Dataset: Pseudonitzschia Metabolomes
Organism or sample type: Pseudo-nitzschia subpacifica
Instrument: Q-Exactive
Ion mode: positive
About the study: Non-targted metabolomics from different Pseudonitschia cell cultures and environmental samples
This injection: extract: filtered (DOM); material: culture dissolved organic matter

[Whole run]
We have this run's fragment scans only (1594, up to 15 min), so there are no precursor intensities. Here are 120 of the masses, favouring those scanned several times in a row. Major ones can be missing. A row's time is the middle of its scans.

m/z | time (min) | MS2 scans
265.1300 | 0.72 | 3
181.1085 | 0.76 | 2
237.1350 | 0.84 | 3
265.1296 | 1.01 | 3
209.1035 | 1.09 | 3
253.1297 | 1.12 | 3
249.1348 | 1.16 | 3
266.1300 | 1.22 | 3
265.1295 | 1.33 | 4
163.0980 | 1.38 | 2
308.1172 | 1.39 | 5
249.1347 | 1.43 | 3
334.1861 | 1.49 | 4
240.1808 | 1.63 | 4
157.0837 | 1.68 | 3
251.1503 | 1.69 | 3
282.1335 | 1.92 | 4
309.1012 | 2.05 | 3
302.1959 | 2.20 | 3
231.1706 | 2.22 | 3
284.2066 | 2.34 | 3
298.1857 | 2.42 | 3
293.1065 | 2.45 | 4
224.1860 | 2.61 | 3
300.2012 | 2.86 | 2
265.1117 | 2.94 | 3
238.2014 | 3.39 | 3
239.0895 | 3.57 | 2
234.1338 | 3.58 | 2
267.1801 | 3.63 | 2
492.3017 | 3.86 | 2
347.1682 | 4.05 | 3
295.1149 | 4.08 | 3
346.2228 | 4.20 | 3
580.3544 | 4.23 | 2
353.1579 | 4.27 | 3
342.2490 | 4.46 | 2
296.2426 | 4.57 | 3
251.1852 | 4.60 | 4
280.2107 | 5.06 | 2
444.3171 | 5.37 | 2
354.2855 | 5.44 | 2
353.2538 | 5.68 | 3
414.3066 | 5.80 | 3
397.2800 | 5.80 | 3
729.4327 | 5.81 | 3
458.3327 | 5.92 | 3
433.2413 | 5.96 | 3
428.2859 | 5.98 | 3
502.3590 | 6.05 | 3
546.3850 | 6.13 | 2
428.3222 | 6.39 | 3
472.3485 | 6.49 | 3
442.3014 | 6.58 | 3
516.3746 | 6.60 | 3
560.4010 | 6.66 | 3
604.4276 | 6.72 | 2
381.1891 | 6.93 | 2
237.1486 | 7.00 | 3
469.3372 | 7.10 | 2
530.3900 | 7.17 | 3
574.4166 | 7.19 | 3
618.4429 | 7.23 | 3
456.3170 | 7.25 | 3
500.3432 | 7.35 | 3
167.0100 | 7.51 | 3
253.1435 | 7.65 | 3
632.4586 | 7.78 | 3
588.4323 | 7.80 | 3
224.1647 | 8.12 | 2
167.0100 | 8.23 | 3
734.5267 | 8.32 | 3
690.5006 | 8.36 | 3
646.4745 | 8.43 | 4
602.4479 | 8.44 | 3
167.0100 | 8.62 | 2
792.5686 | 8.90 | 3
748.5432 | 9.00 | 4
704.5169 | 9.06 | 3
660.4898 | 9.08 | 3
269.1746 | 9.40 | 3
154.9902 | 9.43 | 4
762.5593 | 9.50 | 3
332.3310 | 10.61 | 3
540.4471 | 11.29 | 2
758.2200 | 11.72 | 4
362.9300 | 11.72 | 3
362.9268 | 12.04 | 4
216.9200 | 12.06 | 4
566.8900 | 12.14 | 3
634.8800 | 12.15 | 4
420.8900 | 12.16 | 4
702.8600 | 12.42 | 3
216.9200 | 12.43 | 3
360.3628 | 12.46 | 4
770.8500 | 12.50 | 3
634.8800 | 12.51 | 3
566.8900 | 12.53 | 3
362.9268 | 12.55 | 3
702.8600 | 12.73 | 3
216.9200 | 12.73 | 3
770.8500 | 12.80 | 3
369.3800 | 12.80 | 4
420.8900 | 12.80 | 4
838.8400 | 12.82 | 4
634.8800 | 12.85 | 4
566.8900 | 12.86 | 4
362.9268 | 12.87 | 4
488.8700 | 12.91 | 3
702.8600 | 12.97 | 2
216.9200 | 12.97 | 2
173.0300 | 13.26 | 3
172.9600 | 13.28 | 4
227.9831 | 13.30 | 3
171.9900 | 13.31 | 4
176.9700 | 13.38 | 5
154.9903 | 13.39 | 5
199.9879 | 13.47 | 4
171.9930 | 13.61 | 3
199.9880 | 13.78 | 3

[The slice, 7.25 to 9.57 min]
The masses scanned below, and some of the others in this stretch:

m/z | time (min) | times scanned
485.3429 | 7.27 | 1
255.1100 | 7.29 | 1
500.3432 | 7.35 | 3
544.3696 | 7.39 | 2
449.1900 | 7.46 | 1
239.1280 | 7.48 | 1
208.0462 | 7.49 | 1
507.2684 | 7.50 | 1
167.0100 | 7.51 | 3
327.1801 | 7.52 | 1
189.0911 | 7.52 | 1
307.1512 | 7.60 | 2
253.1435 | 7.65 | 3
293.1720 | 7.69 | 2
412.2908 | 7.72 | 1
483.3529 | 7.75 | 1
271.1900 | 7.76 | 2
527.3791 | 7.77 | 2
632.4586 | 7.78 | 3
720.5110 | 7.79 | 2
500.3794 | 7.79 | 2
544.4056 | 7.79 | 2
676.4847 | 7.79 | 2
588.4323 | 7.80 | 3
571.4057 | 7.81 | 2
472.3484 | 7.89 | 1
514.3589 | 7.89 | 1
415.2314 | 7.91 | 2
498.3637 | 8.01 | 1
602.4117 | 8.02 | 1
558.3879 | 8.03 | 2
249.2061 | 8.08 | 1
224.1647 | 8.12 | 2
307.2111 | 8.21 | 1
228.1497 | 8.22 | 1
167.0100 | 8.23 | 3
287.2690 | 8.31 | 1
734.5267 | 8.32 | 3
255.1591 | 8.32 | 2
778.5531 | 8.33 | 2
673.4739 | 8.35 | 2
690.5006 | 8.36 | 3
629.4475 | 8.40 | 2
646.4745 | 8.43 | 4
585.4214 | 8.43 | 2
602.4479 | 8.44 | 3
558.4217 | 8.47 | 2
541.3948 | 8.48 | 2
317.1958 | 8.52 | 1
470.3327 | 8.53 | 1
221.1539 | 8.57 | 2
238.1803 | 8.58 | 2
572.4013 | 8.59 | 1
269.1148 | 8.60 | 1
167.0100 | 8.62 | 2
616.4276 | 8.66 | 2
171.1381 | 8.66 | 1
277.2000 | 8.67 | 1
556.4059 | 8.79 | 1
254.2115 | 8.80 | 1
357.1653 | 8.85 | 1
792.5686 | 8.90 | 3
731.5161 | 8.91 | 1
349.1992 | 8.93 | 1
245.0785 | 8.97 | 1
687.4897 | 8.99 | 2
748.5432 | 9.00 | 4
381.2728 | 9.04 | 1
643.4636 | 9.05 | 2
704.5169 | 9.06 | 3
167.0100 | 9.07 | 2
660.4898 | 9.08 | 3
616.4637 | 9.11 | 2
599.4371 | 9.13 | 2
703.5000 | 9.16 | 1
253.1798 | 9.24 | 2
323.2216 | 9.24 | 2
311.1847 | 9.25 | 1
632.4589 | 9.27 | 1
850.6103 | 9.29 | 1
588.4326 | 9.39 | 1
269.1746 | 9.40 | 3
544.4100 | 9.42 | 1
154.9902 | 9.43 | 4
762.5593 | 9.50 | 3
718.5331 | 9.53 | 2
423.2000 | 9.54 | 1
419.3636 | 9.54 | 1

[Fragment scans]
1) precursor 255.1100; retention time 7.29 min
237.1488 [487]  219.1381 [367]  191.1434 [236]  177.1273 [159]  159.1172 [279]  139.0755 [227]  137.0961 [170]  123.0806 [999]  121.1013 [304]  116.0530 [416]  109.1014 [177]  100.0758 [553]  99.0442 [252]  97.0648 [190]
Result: Small ions: 159.1172 C12H15+, 137.0961 C9H13O+, 123.0806 C8H11O+, 121.1013 C9H13+, 109.1014 C8H13+, 100.0758 C5H10NO+, 99.0442 C5H7O2+, 97.0648 C6H9O+.

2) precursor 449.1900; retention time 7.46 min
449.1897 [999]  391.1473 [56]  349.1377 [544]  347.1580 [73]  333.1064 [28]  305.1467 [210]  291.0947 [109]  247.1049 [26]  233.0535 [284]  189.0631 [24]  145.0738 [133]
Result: No confident match or formula.

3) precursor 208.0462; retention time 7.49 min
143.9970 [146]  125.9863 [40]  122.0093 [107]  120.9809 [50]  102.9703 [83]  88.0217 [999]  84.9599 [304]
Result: Likely formula C7H13NO2S2 ([M+H]+, ion C7H14NO2S2+).
Possible structures for C7H13NO2S2 [M+H]+ (probability):
- methyl 3-(dimethylcarbamothioylsulfanyl)propanoate, COC(=O)CCSC(=S)N(C)C, p=0.28
- CC(CC(=O)O)SC(=S)N(C)C (in silico), p=0.07
- other, p=0.65
Peak assignments:
- 88.0217: C3H6NS+ loss of C4H8O2S
- 122.0093: C3H8NS2+ loss of C4H6O2

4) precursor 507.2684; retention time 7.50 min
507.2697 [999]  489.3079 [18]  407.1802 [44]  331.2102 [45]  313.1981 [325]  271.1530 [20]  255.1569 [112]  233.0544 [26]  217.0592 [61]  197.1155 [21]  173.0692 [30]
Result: Tentative formulas, best first: C24H40N2NaO8+ 0.39.

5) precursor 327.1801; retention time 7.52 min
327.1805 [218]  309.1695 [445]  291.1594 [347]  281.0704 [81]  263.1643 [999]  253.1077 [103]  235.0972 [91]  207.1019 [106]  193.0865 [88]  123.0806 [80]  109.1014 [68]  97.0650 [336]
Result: The ion is C17H27O6+.
Peak assignments:
- 97.0650: C6H9O+
- 109.1014: C8H13+
- 123.0806: C8H11O+
- 193.0865: C11H13O3+ loss of C6H14O3
- 207.1019: C12H15O3+ loss of C5H12O3
- 253.1077: C13H17O5+ loss of C4H10O
- 263.1643: C16H23O3+ loss of CH2O2 + H2O
- 291.1594: C17H23O4+ loss of 2 H2O
- 309.1695: C17H25O5+ loss of H2O
- 327.1805: C17H27O6+ precursor

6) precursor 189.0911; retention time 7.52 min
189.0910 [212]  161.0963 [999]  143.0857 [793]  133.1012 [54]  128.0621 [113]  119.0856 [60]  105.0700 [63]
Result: The ion is C12H13O2+.
Peak assignments:
- 105.0700: C8H9+ loss of C4H4O2
- 119.0856: C9H11+ loss of C3H2O2
- 128.0621: C10H8+•
- 133.1012: C10H13+ loss of C2O2
- 143.0857: C11H11+ loss of CH2O2
- 161.0963: C11H13O+ loss of CO
- 189.0910: C12H13O2+ precursor

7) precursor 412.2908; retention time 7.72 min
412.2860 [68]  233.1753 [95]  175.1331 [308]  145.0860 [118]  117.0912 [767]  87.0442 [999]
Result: Likely formula C19H38O8 ([M+NH4]+, ion C19H42NO8+).
Possible structures for C19H38O8 [M+NH4]+ (probability):
- CC(O)COC(C)COC(C)COC(C)COC(C)COC(C)COC=O (in silico), p=0.14
- CC(COC(C)COC(C)COC(C)COC(C)COC(C)CO)OC=O (in silico), p=0.06
- other, p=0.80
Peak assignments:
- 87.0442: C4H7O2+
- 117.0912: C6H13O2+
- 145.0860: C7H13O3+
- 175.1331: C9H19O3+
- 233.1753: C12H25O4+ loss of C7H17NO4

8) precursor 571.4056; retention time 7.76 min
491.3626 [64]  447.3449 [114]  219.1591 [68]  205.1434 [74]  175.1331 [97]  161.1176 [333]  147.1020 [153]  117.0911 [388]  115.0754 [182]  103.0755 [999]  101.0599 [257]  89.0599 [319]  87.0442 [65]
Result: Likely formula C28H58O11 ([M+H]+, ion C28H59O11+). Class: Organooxygen compounds.
Possible structures for C28H58O11 [M+H]+ (probability):
- COCC(O)COC(C)COC(C)COC(C)COC(C)COC(C)COC(C)COC(C)COC(C)CO, p=0.09
- CC(CO)OCC(C)OCC(C)OCC(C)OCC(C)OCC(C)OCC(C)OCC(C)OCCOCCO (in silico), p=0.04
- other, p=0.87
Peak assignments:
- 87.0442: C4H7O2+
- 89.0599: C4H9O2+
- 101.0599: C5H9O2+
- 103.0755: C5H11O2+
- 115.0754: C6H11O2+
- 117.0911: C6H13O2+
- 147.1020: C7H15O3+
- 161.1176: C8H17O3+
- 175.1331: C9H19O3+
- 205.1434: C10H21O4+
- 219.1591: C11H23O4+

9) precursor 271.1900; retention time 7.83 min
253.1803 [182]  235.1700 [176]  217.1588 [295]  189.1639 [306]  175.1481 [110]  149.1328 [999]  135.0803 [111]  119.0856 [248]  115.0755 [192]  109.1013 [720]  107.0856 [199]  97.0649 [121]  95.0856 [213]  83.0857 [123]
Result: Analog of Verrucarol (CC1=CC2OC3CC(O)C(C)(C2(CO)CC1)C31CO1); mass difference +4.0313, +H4. Likely C15H26O4, observed as [M+H]+. The formula is firmer than the structure.
Peak assignments:
- 83.0857: C6H11+ loss of C9H16O4
- 95.0856: C7H11+ loss of C8H16O4
- 97.0649: C6H9O+ loss of C9H18O3
- 107.0856: C8H11+ loss of C7H16O4
- 109.1013: C8H13+ loss of C7H14O4
- 119.0856: C9H11+
- 135.0803: C9H11O+
- 149.1328: C11H17+ loss of C4H10O4
- 175.1481: C13H19+
- 189.1639: C14H21+
- 217.1588: C15H21O+ loss of 3 H2O
- 235.1700: C15H23O2+ loss of 2 H2O
- 253.1803: C15H25O3+ loss of H2O

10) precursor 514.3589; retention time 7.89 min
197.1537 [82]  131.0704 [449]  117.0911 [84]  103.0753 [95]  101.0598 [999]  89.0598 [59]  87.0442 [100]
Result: Likely formula C24H48O10 ([M+NH4]+, ion C24H52NO10+).
Peak assignments:
- 87.0442: C4H7O2+
- 89.0598: C4H9O2+
- 101.0598: C5H9O2+
- 103.0753: C5H11O2+
- 117.0911: C6H13O2+
- 131.0704: C6H11O3+
- 197.1537: C12H21O2+

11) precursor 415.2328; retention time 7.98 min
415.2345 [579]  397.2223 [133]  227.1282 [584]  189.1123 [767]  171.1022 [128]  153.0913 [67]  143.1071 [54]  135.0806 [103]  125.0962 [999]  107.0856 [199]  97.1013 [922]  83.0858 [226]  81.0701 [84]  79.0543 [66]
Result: The ion is C21H35O8+.
Peak assignments:
- 79.0543: C6H7+
- 81.0701: C6H9+
- 83.0858: C6H11+
- 97.1013: C7H13+
- 107.0856: C8H11+
- 125.0962: C8H13O+
- 135.0806: C9H11O+
- 143.1071: C8H15O2+
- 153.0913: C9H13O2+
- 171.1022: C9H15O3+
- 189.1123: C9H17O4+
- 227.1282: C12H19O4+ loss of C9H16O4
- 397.2223: C21H33O7+ loss of H2O
- 415.2345: C21H35O8+ precursor

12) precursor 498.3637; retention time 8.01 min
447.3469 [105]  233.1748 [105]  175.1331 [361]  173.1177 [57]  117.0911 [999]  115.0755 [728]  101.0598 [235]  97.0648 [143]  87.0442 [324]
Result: Likely formula C24H48O9 ([M+NH4]+, ion C24H52NO9+).
Peak assignments:
- 87.0442: C4H7O2+
- 97.0648: C6H9O+
- 101.0598: C5H9O2+
- 115.0755: C6H11O2+
- 117.0911: C6H13O2+
- 173.1177: C9H17O3+
- 175.1331: C9H19O3+
- 233.1748: C12H25O4+

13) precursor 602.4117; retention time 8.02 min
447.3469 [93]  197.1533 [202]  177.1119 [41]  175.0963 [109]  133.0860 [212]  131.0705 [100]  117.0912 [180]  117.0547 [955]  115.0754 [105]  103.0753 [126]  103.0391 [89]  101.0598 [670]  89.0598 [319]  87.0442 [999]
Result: Likely formula C28H56O12 ([M+NH4]+, ion C28H60NO12+).
Possible structures for C28H56O12 [M+NH4]+ (probability):
- CCCCCCOCCOCCOCCOCCOCCOCCOCCOCCOCCOCCC(=O)OC, p=0.31
- CCOC(=O)CCOCCOCCOCCOCCOCCOCCOCCOCCOCCOCC(C)CC, p=0.05
- other, p=0.64
Peak assignments:
- 87.0442: C4H7O2+
- 89.0598: C4H9O2+
- 101.0598: C5H9O2+
- 103.0391: C4H7O3+
- 103.0753: C5H11O2+
- 115.0754: C6H11O2+
- 117.0547: C5H9O3+
- 117.0912: C6H13O2+
- 131.0705: C6H11O3+
- 133.0860: C6H13O3+
- 175.0963: C8H15O4+
- 177.1119: C8H17O4+
- 197.1533: C12H21O2+

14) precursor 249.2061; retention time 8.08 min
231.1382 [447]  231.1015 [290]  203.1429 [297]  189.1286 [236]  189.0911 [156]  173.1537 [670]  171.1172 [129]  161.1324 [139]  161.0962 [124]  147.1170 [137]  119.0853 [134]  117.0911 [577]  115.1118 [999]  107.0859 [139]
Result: Likely formula C13H28O4 ([M+H]+, ion C13H29O4+). Class: Organooxygen compounds.
Peak assignments:
- 107.0859: C8H11+
- 115.1118: C7H15O+ loss of C6H14O3
- 117.0911: C6H13O2+ loss of C7H16O2
- 119.0853: C9H11+
- 147.1170: C11H15+
- 161.1324: C12H17+
- 173.1537: C10H21O2+ loss of C3H8O2

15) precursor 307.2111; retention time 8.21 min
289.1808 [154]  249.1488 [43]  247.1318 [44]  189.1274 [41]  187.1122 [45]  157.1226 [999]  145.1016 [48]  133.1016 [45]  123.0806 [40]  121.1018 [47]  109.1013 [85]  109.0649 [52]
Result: Likely formula C15H30O6 ([M+H]+, ion C15H31O6+).
Possible structures for C15H30O6 [M+H]+ (probability):
- 2-[2-[2-(2-hydroxyethoxy)ethoxy]ethoxy]ethyl heptanoate, CCCCCCC(=O)OCCOCCOCCOCCO, p=0.33
- other, p=0.67
Peak assignments:
- 109.0649: C7H9O+
- 109.1013: C8H13+
- 121.1018: C9H13+
- 123.0806: C8H11O+
- 133.1016: C10H13+
- 145.1016: C11H13+
- 157.1226: C9H17O2+ loss of C6H14O4
- 189.1274: C13H17O+

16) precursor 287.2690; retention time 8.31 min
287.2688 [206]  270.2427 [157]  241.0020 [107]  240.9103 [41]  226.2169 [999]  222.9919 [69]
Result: Likely formula C16H34N2O2 ([M+H]+, ion C16H35N2O2+).
Possible structures for C16H34N2O2 [M+H]+ (probability):
- N-[2-(2-hydroxyethylamino)ethyl]dodecanamide, CCCCCCCCCCCC(=O)NCCNCCO, p=0.46
- other, p=0.54
Peak assignments:
- 226.2169: C14H28NO+ loss of C2H7NO
- 270.2427: C16H32NO2+ loss of NH3
- 287.2688: C16H35N2O2+ precursor

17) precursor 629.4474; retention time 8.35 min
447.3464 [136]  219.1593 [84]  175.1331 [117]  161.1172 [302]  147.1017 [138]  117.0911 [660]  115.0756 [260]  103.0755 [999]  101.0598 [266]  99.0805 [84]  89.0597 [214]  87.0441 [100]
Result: Likely formula C31H64O12 ([M+H]+, ion C31H65O12+).
Possible structures for C31H64O12 [M+H]+ (probability):
- COCC(O)COC(C)COC(C)COC(C)COC(C)COC(C)COC(C)COC(C)COC(C)COC(C)CO, p=0.16
- COCCOCCOCCOC(C)COC(C)COC(C)COC(C)COC(C)COC(C)COC(C)COCCOC (in silico), p=0.04
- other, p=0.80
Peak assignments:
- 87.0441: C4H7O2+
- 89.0597: C4H9O2+
- 99.0805: C6H11O+
- 101.0598: C5H9O2+
- 103.0755: C5H11O2+
- 115.0756: C6H11O2+
- 117.0911: C6H13O2+
- 147.1017: C7H15O3+
- 161.1172: C8H17O3+
- 175.1331: C9H19O3+
- 219.1593: C11H23O4+

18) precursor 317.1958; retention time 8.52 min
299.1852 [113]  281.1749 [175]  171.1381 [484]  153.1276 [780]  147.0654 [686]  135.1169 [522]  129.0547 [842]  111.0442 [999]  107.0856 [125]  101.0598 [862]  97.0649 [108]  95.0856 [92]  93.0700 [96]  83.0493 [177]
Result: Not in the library, but it fragments like 3-hydroxydecanoyl glutamic acid (CCCCCCCC(O)CC(=O)NC(CCC(=O)O)C(=O)O) offset by -0.9952 = +CH -N. So [M+H]+ of C16H28O6. The formula is firmer than the structure.
Peak assignments:
- 83.0493: C5H7O+
- 93.0700: C7H9+
- 95.0856: C7H11+
- 97.0649: C6H9O+
- 101.0598: C5H9O2+
- 107.0856: C8H11+
- 129.0547: C6H9O3+ loss of C10H20O3
- 135.1169: C10H15+ loss of C6H14O6
- 147.0654: C6H11O4+ loss of C10H18O2
- 153.1276: C10H17O+ loss of C6H12O5
- 281.1749: C16H25O4+ loss of 2 H2O
- 299.1852: C16H27O5+ loss of H2O

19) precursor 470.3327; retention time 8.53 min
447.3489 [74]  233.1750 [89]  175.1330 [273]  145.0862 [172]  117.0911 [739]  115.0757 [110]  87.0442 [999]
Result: Likely formula C22H44O9 ([M+NH4]+, ion C22H48NO9+). Class: Organooxygen compounds.
Peak assignments:
- 87.0442: C4H7O2+
- 115.0757: C6H11O2+
- 117.0911: C6H13O2+
- 145.0862: C7H13O3+
- 175.1330: C9H19O3+
- 233.1750: C12H25O4+

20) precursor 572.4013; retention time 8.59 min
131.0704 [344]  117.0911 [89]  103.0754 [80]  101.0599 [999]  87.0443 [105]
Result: Likely formula C27H54O11 ([M+NH4]+, ion C27H58NO11+).
Peak assignments:
- 87.0443: C4H7O2+
- 101.0599: C5H9O2+
- 103.0754: C5H11O2+
- 117.0911: C6H13O2+
- 131.0704: C6H11O3+

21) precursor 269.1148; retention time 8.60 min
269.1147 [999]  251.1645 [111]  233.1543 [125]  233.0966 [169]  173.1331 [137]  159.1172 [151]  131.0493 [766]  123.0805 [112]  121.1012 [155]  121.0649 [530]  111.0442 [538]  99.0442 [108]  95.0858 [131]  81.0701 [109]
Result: The ion is C15H18NaO3+. This ion alone may not settle the call.
Peak assignments:
- 81.0701: C6H9+ loss of C9H9NaO3
- 95.0858: C7H11+ loss of C8H7NaO3
- 99.0442: C5H7O2+ loss of C10H11NaO
- 111.0442: C6H7O2+ loss of C9H11NaO
- 121.0649: C8H9O+ loss of C7H9NaO2
- 121.1012: C9H13+ loss of C6H5NaO3
- 123.0805: C8H11O+ loss of C7H7NaO2
- 131.0493: C9H7O+ loss of C6H11NaO2
- 159.1172: C12H15+ loss of C3H3NaO3
- 173.1331: C13H17+ loss of C2HNaO3
- 269.1147: C15H18NaO3+ precursor

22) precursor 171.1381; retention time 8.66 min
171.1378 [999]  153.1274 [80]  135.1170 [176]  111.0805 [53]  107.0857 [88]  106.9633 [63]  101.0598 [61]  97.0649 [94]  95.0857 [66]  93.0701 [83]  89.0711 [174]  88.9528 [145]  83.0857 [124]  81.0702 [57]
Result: The ion is C10H19O2+.
Peak assignments:
- 81.0702: C6H9+ loss of C4H10O2
- 83.0857: C6H11+ loss of C4H8O2
- 93.0701: C7H9+
- 95.0857: C7H11+ loss of C3H8O2
- 97.0649: C6H9O+ loss of C4H10O
- 101.0598: C5H9O2+ loss of C5H10
- 107.0857: C8H11+
- 111.0805: C7H11O+ loss of C3H8O
- 135.1170: C10H15+ loss of 2 H2O
- 153.1274: C10H17O+ loss of H2O
- 171.1378: C10H19O2+ precursor

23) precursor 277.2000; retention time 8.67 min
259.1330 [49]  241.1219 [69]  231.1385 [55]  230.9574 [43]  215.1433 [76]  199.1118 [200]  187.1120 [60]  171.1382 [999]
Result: Likely formula C14H28O5 ([M+H]+, ion C14H29O5+).
Possible structures for C14H28O5 [M+H]+ (probability):
- 2-[2-(2-hydroxyethoxy)ethoxy]ethyl octanoate, CCCCCCCC(=O)OCCOCCOCCO, p=0.17
- other, p=0.83
Peak assignments:
- 171.1382: C10H19O2+ loss of C4H10O3

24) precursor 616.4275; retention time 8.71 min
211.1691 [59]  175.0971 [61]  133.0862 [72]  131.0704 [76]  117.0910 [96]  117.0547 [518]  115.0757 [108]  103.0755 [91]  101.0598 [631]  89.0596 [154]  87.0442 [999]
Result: Likely formula C29H58O12 ([M+NH4]+, ion C29H62NO12+).
Possible structures for C29H58O12 [M+NH4]+ (probability):
- CCCCCCOCCOCCOCCOCCOCCOCCOCCOCCOCCOCCC(=O)OCC, p=0.09
- CCCCCCCOCCOCCOCCOCCOCCOCCOCCOCCOCCOCCC(=O)OC, p=0.06
- other, p=0.85
Peak assignments:
- 87.0442: C4H7O2+
- 89.0596: C4H9O2+
- 101.0598: C5H9O2+
- 103.0755: C5H11O2+
- 115.0757: C6H11O2+
- 117.0547: C5H9O3+
- 117.0910: C6H13O2+
- 131.0704: C6H11O3+
- 133.0862: C6H13O3+
- 175.0971: C8H15O4+
- 211.1691: C13H23O2+

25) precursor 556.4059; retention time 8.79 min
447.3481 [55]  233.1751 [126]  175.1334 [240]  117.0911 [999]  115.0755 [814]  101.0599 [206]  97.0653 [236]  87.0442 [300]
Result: Likely formula C27H54O10 ([M+NH4]+, ion C27H58NO10+).
Peak assignments:
- 87.0442: C4H7O2+
- 97.0653: C6H9O+
- 101.0599: C5H9O2+
- 115.0755: C6H11O2+
- 117.0911: C6H13O2+
- 175.1334: C9H19O3+
- 233.1751: C12H25O4+

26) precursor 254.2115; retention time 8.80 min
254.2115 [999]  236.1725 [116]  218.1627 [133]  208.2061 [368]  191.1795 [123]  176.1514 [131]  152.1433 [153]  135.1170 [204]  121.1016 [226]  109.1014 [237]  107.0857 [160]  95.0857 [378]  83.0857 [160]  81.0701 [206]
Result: The ion is C15H28NO2+.
Peak assignments:
- 81.0701: C6H9+ loss of C9H19NO2
- 83.0857: C6H11+ loss of C9H17NO2
- 95.0857: C7H11+ loss of C8H17NO2
- 107.0857: C8H11+ loss of C7H17NO2
- 109.1014: C8H13+ loss of C7H15NO2
- 121.1016: C9H13+ loss of C6H15NO2
- 135.1170: C10H15+ loss of C5H13NO2
- 152.1433: C10H18N+ loss of C5H10O2
- 191.1795: C14H23+ loss of CH5NO2
- 208.2061: C14H26N+ loss of CH2O2
- 254.2115: C15H28NO2+ precursor

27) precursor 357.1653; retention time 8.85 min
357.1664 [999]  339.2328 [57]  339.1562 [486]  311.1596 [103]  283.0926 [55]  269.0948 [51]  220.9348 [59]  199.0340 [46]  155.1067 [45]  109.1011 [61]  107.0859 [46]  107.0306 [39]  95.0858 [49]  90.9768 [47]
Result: Ion C16H25N2O7+; neutral C16H24N2O7, RDBE 6; structure open.
Peak assignments:
- 95.0858: C7H11+
- 107.0859: C8H11+
- 109.1011: C8H13+
- 155.1067: C9H15O2+
- 283.0926: C12H15N2O6+ loss of C4H10O
- 311.1596: C15H23N2O5+ loss of CH2O2
- 339.1562: C16H23N2O6+ loss of H2O
- 357.1664: C16H25N2O7+ precursor

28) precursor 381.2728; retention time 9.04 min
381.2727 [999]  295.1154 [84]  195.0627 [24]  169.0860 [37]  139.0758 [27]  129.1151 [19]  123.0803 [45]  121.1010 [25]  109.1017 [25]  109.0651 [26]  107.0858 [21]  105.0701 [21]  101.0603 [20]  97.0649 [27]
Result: Small ions: 139.0758 C8H11O2+, 123.0803 C8H11O+, 121.1010 C9H13+, 109.1017 C8H13+, 109.0651 C7H9O+, 107.0858 C8H11+, 105.0701 C8H9+, 101.0603 C5H9O2+, 97.0649 C6H9O+.

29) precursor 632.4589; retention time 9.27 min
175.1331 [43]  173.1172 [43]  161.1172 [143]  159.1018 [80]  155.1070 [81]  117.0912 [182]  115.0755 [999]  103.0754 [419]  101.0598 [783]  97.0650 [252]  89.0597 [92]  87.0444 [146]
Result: Small ions: 161.1172 C8H17O3+, 159.1018 C8H15O3+, 155.1070 C9H15O2+, 117.0912 C6H13O2+, 115.0755 C6H11O2+, 103.0754 C5H11O2+, 101.0598 C5H9O2+, 97.0650 C6H9O+, 89.0597 C4H9O2+, 87.0444 C4H7O2+.

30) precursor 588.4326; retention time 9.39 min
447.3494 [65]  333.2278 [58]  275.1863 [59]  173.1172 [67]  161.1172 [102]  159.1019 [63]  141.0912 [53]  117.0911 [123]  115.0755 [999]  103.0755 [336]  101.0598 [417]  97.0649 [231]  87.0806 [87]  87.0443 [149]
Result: Small ions: 173.1172 C9H17O3+, 161.1172 C8H17O3+, 159.1019 C8H15O3+, 141.0912 C8H13O2+, 117.0911 C6H13O2+, 115.0755 C6H11O2+, 103.0755 C5H11O2+, 101.0598 C5H9O2+, 97.0649 C6H9O+, 87.0806 C5H11O+, 87.0443 C4H7O2+.

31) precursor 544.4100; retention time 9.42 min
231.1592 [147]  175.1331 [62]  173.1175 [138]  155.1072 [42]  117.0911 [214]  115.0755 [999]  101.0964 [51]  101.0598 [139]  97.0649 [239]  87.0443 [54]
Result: Small ions: 173.1175 C9H17O3+, 117.0911 C6H13O2+, 115.0755 C6H11O2+, 101.0964 C6H13O+, 101.0598 C5H9O2+, 97.0649 C6H9O+, 87.0443 C4H7O2+.

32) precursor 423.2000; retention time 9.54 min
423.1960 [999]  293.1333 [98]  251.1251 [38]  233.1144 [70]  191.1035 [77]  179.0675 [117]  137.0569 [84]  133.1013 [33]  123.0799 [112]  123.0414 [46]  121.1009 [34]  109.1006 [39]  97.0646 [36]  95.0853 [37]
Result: Small ions: 133.1013 C10H13+, 121.1009 C9H13+, 97.0646 C6H9O+, 95.0853 C7H11+.

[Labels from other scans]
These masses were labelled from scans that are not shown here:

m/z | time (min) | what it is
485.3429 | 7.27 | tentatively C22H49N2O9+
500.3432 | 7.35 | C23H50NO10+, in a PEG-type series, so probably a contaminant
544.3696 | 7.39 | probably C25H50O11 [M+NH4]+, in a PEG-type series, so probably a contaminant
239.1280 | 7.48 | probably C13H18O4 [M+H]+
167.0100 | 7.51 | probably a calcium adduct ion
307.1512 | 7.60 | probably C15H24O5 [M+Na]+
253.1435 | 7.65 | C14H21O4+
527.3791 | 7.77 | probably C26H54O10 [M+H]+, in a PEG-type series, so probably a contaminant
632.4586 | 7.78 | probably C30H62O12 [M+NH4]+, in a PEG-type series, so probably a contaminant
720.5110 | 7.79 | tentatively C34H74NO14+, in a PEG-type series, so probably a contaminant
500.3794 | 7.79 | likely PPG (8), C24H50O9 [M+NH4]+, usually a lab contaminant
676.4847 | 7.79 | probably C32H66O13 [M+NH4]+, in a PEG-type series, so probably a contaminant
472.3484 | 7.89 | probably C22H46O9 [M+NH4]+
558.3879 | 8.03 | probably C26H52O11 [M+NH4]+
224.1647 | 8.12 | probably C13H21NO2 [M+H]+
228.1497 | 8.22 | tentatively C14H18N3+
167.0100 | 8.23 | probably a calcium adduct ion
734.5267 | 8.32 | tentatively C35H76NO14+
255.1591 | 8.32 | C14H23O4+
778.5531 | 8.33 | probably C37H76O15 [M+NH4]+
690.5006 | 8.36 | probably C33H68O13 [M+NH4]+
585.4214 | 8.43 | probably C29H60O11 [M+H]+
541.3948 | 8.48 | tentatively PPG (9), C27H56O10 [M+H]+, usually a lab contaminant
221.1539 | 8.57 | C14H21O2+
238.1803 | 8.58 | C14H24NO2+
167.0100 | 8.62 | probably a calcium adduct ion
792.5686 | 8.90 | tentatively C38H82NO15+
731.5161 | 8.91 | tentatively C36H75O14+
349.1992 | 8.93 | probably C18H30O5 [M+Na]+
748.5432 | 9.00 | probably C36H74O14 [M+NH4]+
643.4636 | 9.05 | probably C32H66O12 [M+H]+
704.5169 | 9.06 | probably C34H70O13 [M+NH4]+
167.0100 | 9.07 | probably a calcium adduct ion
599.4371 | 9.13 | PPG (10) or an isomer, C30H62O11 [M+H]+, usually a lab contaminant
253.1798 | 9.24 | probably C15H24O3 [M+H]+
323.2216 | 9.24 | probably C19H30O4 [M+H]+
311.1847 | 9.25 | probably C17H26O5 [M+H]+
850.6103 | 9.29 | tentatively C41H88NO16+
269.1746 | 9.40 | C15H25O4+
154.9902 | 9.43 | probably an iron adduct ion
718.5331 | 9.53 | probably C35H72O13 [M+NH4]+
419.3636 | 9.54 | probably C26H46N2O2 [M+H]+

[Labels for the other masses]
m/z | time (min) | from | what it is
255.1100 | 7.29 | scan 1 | unassigned
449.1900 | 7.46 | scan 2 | unassigned
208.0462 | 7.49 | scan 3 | probably C7H13NO2S2 [M+H]+
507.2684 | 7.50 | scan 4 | unassigned
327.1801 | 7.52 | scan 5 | C17H27O6+
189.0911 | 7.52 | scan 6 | C12H13O2+
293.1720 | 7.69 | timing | probably [M+Na]+ of the molecule that gives 271.1900 (C15H26O4)
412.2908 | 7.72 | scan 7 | probably C19H38O8 [M+NH4]+, in a PEG-type series, so probably a contaminant
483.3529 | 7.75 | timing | probably [M+H]+ of the molecule that gives 500.3794 (likely PPG (8)), usually a lab contaminant
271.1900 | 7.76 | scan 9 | probably C15H26O4 [M+H]+
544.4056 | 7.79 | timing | probably [M+NH4]+ of the molecule that gives 527.3791 (C26H54O10), in a PEG-type series, so probably a contaminant
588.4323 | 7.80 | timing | probably [M+NH4]+ of the molecule that gives 571.4057 (C28H58O11), in a PEG-type series, so probably a contaminant
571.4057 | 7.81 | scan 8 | probably C28H58O11 [M+H]+, in a PEG-type series, so probably a contaminant
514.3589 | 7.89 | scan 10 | probably C24H48O10 [M+NH4]+
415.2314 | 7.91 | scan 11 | C21H35O8+
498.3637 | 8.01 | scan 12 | probably C24H48O9 [M+NH4]+
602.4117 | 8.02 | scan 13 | probably C28H56O12 [M+NH4]+
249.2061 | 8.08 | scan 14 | probably C13H28O4 [M+H]+
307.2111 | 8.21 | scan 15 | probably C15H30O6 [M+H]+
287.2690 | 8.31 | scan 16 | probably C16H34N2O2 [M+H]+
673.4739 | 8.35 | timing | probably [M+H]+ of the molecule that gives 690.5006 (C33H68O13)
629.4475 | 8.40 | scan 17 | probably C31H64O12 [M+H]+
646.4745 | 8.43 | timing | probably [M+NH4]+ of the molecule that gives 629.4475 (C31H64O12)
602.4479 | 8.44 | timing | probably [M+NH4]+ of the molecule that gives 585.4214 (C29H60O11)
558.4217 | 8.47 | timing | probably [M+NH4]+ of the molecule that gives 541.3948 (tentatively PPG (9)), usually a lab contaminant
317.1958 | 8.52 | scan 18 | probably C16H28O6 [M+H]+
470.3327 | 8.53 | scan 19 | probably C22H44O9 [M+NH4]+
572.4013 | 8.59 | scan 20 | probably C27H54O11 [M+NH4]+
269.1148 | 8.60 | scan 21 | probably C15H18NaO3+
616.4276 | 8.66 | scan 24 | probably C29H58O12 [M+NH4]+
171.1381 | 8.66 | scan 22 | C10H19O2+
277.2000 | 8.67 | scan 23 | probably C14H28O5 [M+H]+
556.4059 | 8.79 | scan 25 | probably C27H54O10 [M+NH4]+
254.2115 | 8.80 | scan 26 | C15H28NO2+
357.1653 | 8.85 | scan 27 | C16H25N2O7+
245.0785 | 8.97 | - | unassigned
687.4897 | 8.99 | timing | probably [M+H]+ of the molecule that gives 704.5169 (C34H70O13)
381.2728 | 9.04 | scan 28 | unassigned
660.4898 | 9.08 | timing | probably [M+NH4]+ of the molecule that gives 643.4636 (C32H66O12)
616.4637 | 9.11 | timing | probably [M+NH4]+ of the molecule that gives 599.4371 (PPG (10) or an isomer), usually a lab contaminant
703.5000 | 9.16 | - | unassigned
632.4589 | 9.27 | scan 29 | unassigned
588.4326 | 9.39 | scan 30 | unassigned
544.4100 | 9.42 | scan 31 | unassigned
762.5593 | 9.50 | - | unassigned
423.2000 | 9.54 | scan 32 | unassigned

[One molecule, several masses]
- At 7.76 min, 2 masses probably come from one molecule, C15H26O4: 271.1900 [M+H]+ and 293.1720 [M+Na]+.
- At 7.77 min, 2 masses probably come from one molecule, C26H54O10, in a PEG-type series, so probably a contaminant: 527.3791 [M+H]+ and 544.4056 [M+NH4]+.
- At 7.79 min, 2 masses probably come from one molecule, likely PPG (8) (C24H50O9), usually a lab contaminant: 500.3794 [M+NH4]+ and 483.3529 [M+H]+.
- At 7.81 min, 2 masses probably come from one molecule, C28H58O11, in a PEG-type series, so probably a contaminant: 571.4057 [M+H]+ and 588.4323 [M+NH4]+.
- At 8.36 min, 2 masses probably come from one molecule, C33H68O13: 690.5006 [M+NH4]+ and 673.4739 [M+H]+.
- At 8.40 min, 2 masses probably come from one molecule, C31H64O12: 629.4475 [M+H]+ and 646.4745 [M+NH4]+.
- At 8.43 min, 2 masses probably come from one molecule, C29H60O11: 585.4214 [M+H]+ and 602.4479 [M+NH4]+.
- At 8.48 min, 2 masses probably come from one molecule, tentatively PPG (9) (C27H56O10), usually a lab contaminant: 541.3948 [M+H]+ and 558.4217 [M+NH4]+.
- At 9.05 min, 2 masses probably come from one molecule, C32H66O12: 643.4636 [M+H]+ and 660.4898 [M+NH4]+.
- At 9.06 min, 2 masses probably come from one molecule, C34H70O13: 704.5169 [M+NH4]+ and 687.4897 [M+H]+.
- At 9.13 min, 2 masses probably come from one molecule, PPG (10) or an isomer (C30H62O11), usually a lab contaminant: 599.4371 [M+H]+ and 616.4637 [M+NH4]+.